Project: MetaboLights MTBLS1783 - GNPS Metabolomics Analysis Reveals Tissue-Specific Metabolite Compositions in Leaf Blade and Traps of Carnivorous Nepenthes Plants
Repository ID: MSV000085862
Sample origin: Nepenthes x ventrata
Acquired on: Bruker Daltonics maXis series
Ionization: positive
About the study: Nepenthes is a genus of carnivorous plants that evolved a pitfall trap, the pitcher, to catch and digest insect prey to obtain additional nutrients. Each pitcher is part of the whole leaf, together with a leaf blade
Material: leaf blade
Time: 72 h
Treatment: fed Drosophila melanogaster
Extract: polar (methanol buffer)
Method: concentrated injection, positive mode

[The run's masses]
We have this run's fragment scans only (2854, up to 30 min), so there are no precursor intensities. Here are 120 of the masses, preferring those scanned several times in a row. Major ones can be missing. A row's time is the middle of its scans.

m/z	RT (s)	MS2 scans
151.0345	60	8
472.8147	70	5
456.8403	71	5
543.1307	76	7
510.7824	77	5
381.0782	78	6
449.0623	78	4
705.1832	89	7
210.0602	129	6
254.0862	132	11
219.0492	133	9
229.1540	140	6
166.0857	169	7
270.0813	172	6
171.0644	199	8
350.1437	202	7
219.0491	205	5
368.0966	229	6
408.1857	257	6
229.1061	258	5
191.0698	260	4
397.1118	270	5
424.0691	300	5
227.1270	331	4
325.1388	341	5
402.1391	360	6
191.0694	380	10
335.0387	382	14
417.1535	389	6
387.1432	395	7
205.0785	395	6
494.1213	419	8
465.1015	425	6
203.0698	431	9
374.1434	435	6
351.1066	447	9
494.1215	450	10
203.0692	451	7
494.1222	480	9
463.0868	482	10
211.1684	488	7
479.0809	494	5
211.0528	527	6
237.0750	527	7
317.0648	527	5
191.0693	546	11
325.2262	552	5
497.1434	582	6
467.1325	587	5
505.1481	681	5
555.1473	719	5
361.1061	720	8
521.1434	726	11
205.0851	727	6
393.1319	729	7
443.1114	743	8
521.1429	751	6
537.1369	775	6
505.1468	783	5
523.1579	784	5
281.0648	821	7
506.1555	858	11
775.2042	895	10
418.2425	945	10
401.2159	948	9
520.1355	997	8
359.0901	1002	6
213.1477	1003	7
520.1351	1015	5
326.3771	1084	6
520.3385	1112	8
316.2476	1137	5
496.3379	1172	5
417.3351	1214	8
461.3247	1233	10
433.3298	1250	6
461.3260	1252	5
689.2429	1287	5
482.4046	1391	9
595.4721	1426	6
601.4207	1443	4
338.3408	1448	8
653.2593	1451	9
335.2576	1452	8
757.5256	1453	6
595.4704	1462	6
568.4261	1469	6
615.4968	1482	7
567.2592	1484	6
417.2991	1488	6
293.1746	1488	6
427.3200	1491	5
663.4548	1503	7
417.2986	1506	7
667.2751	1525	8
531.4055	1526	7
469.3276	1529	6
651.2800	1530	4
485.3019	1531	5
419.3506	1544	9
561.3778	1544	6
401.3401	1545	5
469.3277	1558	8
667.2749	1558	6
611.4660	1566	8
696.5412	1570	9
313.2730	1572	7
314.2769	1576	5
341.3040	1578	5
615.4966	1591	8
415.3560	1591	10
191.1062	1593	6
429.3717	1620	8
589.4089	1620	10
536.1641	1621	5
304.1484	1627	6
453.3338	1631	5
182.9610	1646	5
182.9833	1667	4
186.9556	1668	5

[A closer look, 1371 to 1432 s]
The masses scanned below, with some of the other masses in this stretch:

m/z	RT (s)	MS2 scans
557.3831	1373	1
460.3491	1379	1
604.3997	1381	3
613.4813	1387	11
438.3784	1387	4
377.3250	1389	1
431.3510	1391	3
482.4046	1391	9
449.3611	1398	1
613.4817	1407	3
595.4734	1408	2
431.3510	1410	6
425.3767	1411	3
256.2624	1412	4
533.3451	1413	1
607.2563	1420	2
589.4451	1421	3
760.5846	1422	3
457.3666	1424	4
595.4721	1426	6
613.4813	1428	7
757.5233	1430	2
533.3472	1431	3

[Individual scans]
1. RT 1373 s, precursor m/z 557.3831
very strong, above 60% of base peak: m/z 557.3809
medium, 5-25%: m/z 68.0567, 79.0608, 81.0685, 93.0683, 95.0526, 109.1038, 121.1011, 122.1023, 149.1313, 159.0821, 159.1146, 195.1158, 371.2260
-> Assigned ions: 195.1158 C15H15+, 149.1313 C11H17+, 121.1011 C9H13+. Tentative composition C34H53O6+.

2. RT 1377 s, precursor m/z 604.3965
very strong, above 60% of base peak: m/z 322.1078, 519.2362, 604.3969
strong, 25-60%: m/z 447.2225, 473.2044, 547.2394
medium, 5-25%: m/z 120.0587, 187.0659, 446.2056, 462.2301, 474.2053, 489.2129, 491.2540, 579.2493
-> No confident match or formula.

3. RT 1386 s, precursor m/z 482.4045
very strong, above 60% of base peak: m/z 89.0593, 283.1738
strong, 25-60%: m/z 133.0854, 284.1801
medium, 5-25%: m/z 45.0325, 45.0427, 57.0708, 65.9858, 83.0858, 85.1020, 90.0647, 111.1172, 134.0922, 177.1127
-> Ion C25H56NO7+, likely [M+NH4]+ of C25H52O7; structure open. A better scan would help confirm this.
Candidates for C25H52O7 [M+NH4]+, with the chance of each:
  0.22 CCCCCCCCCCCCCOCCOCCOCCOCCOCCOCCO
  0.05 CCCCCCCCCCCC(C)OCCOCCOCCOCCOCCOCCO (in silico)
  0.73 something else

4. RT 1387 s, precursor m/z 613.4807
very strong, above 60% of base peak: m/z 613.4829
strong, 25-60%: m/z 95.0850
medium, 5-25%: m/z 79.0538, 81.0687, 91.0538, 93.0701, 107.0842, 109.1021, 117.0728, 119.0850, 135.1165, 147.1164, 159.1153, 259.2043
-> Fragments: 135.1165 C10H15+, 95.0850 C7H11+. Tentative composition C39H65O5+.

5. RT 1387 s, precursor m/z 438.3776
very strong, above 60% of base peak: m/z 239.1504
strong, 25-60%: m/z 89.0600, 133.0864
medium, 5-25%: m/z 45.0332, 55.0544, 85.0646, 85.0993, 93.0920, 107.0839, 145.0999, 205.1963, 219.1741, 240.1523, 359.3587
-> Tentative composition C23H52NO6+. A better scan would help confirm this.

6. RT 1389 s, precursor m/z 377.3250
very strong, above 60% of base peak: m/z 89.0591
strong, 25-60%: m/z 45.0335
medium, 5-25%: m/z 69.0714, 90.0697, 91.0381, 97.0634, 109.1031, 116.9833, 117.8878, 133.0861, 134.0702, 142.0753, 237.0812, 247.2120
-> Assigned product ions: 91.0381 C3H7O3+, 45.0335 C2H5O+. Ion C21H45O5+, likely [M+H]+ of C21H44O5; structure open. Class: Organooxygen compounds.
Candidates for C21H44O5 [M+H]+, with the chance of each:
  0.19 2-[2-[2-(2-tridecoxyethoxy)ethoxy]ethoxy]ethanol, CCCCCCCCCCCCCOCCOCCOCCOCCO
  0.81 something else

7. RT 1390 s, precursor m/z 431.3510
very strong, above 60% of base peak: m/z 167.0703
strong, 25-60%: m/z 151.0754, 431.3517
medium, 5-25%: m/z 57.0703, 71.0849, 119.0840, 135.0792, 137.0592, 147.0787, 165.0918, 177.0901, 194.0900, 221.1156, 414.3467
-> Ion formula C28H47O3+; adduct and structure open.

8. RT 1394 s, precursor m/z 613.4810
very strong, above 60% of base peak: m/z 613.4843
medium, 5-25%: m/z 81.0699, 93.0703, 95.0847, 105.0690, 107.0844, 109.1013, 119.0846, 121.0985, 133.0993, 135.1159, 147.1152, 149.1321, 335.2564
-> Assigned product ions: 135.1159 C10H15+, 109.1013 C8H13+, 95.0847 C7H11+, 93.0703 C7H9+. Ion C39H65O5+, likely [M+H]+ of C39H64O5; structure open.

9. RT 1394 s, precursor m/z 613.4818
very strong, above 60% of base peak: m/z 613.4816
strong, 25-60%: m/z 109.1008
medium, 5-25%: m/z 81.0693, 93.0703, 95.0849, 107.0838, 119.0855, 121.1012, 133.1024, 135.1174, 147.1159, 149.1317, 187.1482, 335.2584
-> Fragment formulas: 121.1012 C9H13+, 109.1008 C8H13+, 95.0849 C7H11+, 81.0693 C6H9+. Ion C39H65O5+, likely [M+H]+ of C39H64O5; structure open.

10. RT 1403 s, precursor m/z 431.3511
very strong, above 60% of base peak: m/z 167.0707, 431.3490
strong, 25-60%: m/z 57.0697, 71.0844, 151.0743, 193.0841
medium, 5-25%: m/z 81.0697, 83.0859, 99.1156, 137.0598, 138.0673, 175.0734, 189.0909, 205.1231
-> Peaks explained: 167.0707 C9H11O3+, 151.0743 C9H11O2+, 57.0697 C4H9+. Ion formula C28H47O3+; adduct and structure open.

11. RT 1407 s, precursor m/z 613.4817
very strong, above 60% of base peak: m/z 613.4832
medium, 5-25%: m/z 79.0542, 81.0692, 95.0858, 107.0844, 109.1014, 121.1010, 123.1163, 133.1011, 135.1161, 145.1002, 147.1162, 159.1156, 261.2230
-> Peaks explained: 95.0858 C7H11+, 81.0692 C6H9+. Ion C39H65O5+, likely [M+H]+ of C39H64O5; structure open. Class: Glycerolipids.

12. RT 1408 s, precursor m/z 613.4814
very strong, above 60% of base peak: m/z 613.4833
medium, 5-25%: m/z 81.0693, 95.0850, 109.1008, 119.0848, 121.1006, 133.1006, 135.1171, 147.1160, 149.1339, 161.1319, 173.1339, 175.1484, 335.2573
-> Peaks explained: 95.0850 C7H11+, 81.0693 C6H9+. Ion C39H65O5+, likely [M+H]+ of C39H64O5; structure open.

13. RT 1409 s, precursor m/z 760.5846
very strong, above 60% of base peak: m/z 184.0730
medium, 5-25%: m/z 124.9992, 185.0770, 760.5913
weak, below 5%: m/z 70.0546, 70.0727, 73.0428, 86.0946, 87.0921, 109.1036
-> Peaks explained: 184.0730 C5H15NO4P+, 124.9992 C2H6O4P+. Fragments are those of a phosphatidylcholine. Mass fits PC 34:1, C42H82NO8P, as [M+H]+.

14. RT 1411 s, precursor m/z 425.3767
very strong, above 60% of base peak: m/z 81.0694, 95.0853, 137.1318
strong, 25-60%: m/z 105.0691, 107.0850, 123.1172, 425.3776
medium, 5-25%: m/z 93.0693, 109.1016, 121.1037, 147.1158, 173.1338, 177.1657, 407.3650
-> Fragment formulas: 137.1318 C10H17+, 95.0853 C7H11+. Ion formula C30H49O+; adduct and structure open.

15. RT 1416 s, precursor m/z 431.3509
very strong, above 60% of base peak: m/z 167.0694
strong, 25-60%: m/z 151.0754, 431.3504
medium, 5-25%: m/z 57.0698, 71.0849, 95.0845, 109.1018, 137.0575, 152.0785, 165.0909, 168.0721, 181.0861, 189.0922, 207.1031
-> Assigned product ions: 167.0694 C9H11O3+, 151.0754 C9H11O2+. Tentative composition C28H47O3+.

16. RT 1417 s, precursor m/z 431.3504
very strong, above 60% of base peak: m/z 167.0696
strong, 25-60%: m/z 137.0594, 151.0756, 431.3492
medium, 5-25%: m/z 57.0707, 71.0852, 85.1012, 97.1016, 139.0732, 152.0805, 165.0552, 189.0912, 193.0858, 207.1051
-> Fragments: 167.0696 C9H11O3+, 151.0756 C9H11O2+, 137.0594 C8H9O2+. Tentative composition C28H47O3+.

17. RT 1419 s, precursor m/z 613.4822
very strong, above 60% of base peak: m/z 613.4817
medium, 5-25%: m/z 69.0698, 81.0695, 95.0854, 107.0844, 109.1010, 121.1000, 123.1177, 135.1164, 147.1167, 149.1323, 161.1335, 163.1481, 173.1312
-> Fragments: 109.1010 C8H13+, 95.0854 C7H11+, 81.0695 C6H9+. Ion formula C39H65O5+; adduct and structure open.

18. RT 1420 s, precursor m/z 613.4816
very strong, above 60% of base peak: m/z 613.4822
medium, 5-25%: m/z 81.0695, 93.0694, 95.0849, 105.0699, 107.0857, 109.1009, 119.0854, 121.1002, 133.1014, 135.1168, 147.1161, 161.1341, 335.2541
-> Assigned product ions: 135.1168 C10H15+, 121.1002 C9H13+, 109.1009 C8H13+, 107.0857 C8H11+, 95.0849 C7H11+, 81.0695 C6H9+. Ion formula C39H65O5+; adduct and structure open. Class: Glycerolipids.

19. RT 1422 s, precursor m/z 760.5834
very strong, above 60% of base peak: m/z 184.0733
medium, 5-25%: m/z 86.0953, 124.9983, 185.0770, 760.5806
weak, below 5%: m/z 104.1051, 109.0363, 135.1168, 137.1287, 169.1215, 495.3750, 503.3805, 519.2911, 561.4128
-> Assigned product ions: 184.0733 C5H15NO4P+, 86.0953 C5H12N+. phosphatidylcholine; PC 34:1; C42H82NO8P; [M+H]+.

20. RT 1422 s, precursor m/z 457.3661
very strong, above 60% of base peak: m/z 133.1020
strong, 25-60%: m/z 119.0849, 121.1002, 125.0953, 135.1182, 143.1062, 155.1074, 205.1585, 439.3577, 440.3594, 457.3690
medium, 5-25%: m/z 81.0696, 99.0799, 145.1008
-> Mass differences fit H2O to 439.3577. Fragment formulas: 439.3577 C30H47O2+, 125.0953 C8H13O+. Ion formula C30H49O3+; adduct and structure open.
Candidates for C30H48O3 [M+H]+, with the chance of each:
  0.35 Trametenolic acid, CC(C)=CCCC(C(=O)O)C1CCC2(C)C3=C(CCC12C)C1(C)CCC(O)C(C)(C)C1CC3
  0.11 niloticin, CC(CC(O)C1OC1(C)C)C1CCC2(C)C3=CCC4C(C)(C)C(=O)CCC4(C)C3CCC12C
  0.54 something else

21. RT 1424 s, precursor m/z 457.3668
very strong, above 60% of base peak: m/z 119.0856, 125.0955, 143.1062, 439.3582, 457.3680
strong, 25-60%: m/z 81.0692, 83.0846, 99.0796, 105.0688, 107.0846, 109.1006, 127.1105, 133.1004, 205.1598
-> Fragment formulas: 439.3582 C30H47O2+, 143.1062 C8H15O2+. Ion formula C30H49O3+; adduct and structure open.

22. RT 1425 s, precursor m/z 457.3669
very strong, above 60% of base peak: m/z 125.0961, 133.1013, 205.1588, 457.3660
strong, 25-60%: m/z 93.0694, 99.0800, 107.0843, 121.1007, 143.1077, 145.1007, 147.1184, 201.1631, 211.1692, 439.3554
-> Fragments: 205.1588 C14H21O+, 133.1013 C10H13+, 125.0961 C8H13O+. Ion formula C30H49O3+; adduct and structure open.

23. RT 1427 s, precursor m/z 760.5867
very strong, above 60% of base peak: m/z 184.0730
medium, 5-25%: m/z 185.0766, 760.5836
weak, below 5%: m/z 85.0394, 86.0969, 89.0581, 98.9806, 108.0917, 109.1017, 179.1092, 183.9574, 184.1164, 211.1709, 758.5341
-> Peaks explained: 184.0730 C5H15NO4P+, 86.0969 C5H12N+. [M+H]+ of PC 34:1, C42H82NO8P (rule-based lipid annotation).

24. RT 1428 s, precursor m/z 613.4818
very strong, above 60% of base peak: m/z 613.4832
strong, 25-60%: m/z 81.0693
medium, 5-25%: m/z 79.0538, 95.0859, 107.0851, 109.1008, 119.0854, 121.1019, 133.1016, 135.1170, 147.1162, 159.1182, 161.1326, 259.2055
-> Fragments: 147.1162 C11H15+, 121.1019 C9H13+, 119.0854 C9H11+, 109.1008 C8H13+, 95.0859 C7H11+, 81.0693 C6H9+. Ion formula C39H65O5+; adduct and structure open. Class: Glycerolipids.

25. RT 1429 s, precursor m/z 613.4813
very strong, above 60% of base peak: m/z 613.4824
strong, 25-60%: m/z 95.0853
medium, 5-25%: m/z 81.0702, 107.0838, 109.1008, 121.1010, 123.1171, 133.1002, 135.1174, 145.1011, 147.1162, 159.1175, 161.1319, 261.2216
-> Assigned ions: 109.1008 C8H13+, 95.0853 C7H11+. Ion formula C39H65O5+; adduct and structure open.

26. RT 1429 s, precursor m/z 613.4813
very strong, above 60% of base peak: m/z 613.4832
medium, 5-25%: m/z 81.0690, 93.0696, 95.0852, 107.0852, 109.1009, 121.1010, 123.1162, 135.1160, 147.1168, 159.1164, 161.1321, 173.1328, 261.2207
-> Assigned product ions: 161.1321 C12H17+, 135.1160 C10H15+, 121.1010 C9H13+, 109.1009 C8H13+, 95.0852 C7H11+, 81.0690 C6H9+. Ion formula C39H65O5+; adduct and structure open. Class: Glycerolipids.

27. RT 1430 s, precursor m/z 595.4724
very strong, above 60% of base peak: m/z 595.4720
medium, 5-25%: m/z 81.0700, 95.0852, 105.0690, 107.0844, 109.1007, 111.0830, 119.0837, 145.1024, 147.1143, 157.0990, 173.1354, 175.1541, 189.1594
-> Assigned ions: 109.1007 C8H13+, 107.0844 C8H11+, 105.0690 C8H9+, 95.0852 C7H11+. Tentative composition C39H63O4+.

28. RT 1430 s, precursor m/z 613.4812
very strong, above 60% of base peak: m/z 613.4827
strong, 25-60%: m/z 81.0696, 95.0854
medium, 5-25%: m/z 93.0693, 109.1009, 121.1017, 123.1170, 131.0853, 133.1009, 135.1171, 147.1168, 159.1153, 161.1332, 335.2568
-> Fragments: 109.1009 C8H13+, 95.0854 C7H11+, 81.0696 C6H9+. Ion formula C39H65O5+; adduct and structure open.

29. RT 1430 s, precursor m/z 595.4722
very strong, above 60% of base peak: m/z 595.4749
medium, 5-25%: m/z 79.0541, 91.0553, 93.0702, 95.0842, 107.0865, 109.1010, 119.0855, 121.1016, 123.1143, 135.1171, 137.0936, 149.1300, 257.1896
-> Assigned ions: 257.1896 C18H25O+, 135.1171 C10H15+, 121.1016 C9H13+, 109.1010 C8H13+, 93.0702 C7H9+, 79.0541 C6H7+. Tentative composition C39H63O4+.

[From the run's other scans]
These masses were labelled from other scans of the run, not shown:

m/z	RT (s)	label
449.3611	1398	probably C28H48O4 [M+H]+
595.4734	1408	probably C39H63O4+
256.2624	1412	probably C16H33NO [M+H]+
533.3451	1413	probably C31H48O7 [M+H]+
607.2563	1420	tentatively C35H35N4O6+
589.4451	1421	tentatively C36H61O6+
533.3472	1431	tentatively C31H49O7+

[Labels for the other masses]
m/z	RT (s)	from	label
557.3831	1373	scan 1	tentatively C34H53O6+
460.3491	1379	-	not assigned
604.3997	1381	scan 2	not assigned
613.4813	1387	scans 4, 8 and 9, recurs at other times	probably C39H64O5 [M+H]+ (perhaps background, or a peak's tail)
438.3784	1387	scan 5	tentatively C23H52NO6+
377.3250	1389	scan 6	probably C21H44O5 [M+H]+
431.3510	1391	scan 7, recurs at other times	C28H47O3+ (perhaps background, or a peak's tail)
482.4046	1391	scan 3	probably C25H52O7 [M+NH4]+
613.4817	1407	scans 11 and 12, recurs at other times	probably C39H64O5 [M+H]+ (perhaps background, or a peak's tail)
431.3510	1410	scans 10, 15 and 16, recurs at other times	C28H47O3+ (perhaps background, or a peak's tail)
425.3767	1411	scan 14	C30H49O+
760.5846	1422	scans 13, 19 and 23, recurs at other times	PC 34:1, C42H82NO8P [M+H]+ (perhaps background, or a peak's tail)
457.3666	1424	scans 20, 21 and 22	C30H49O3+
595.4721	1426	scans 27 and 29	tentatively C39H63O4+
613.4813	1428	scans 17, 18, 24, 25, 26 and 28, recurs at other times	C39H65O5+ (perhaps background, or a peak's tail)
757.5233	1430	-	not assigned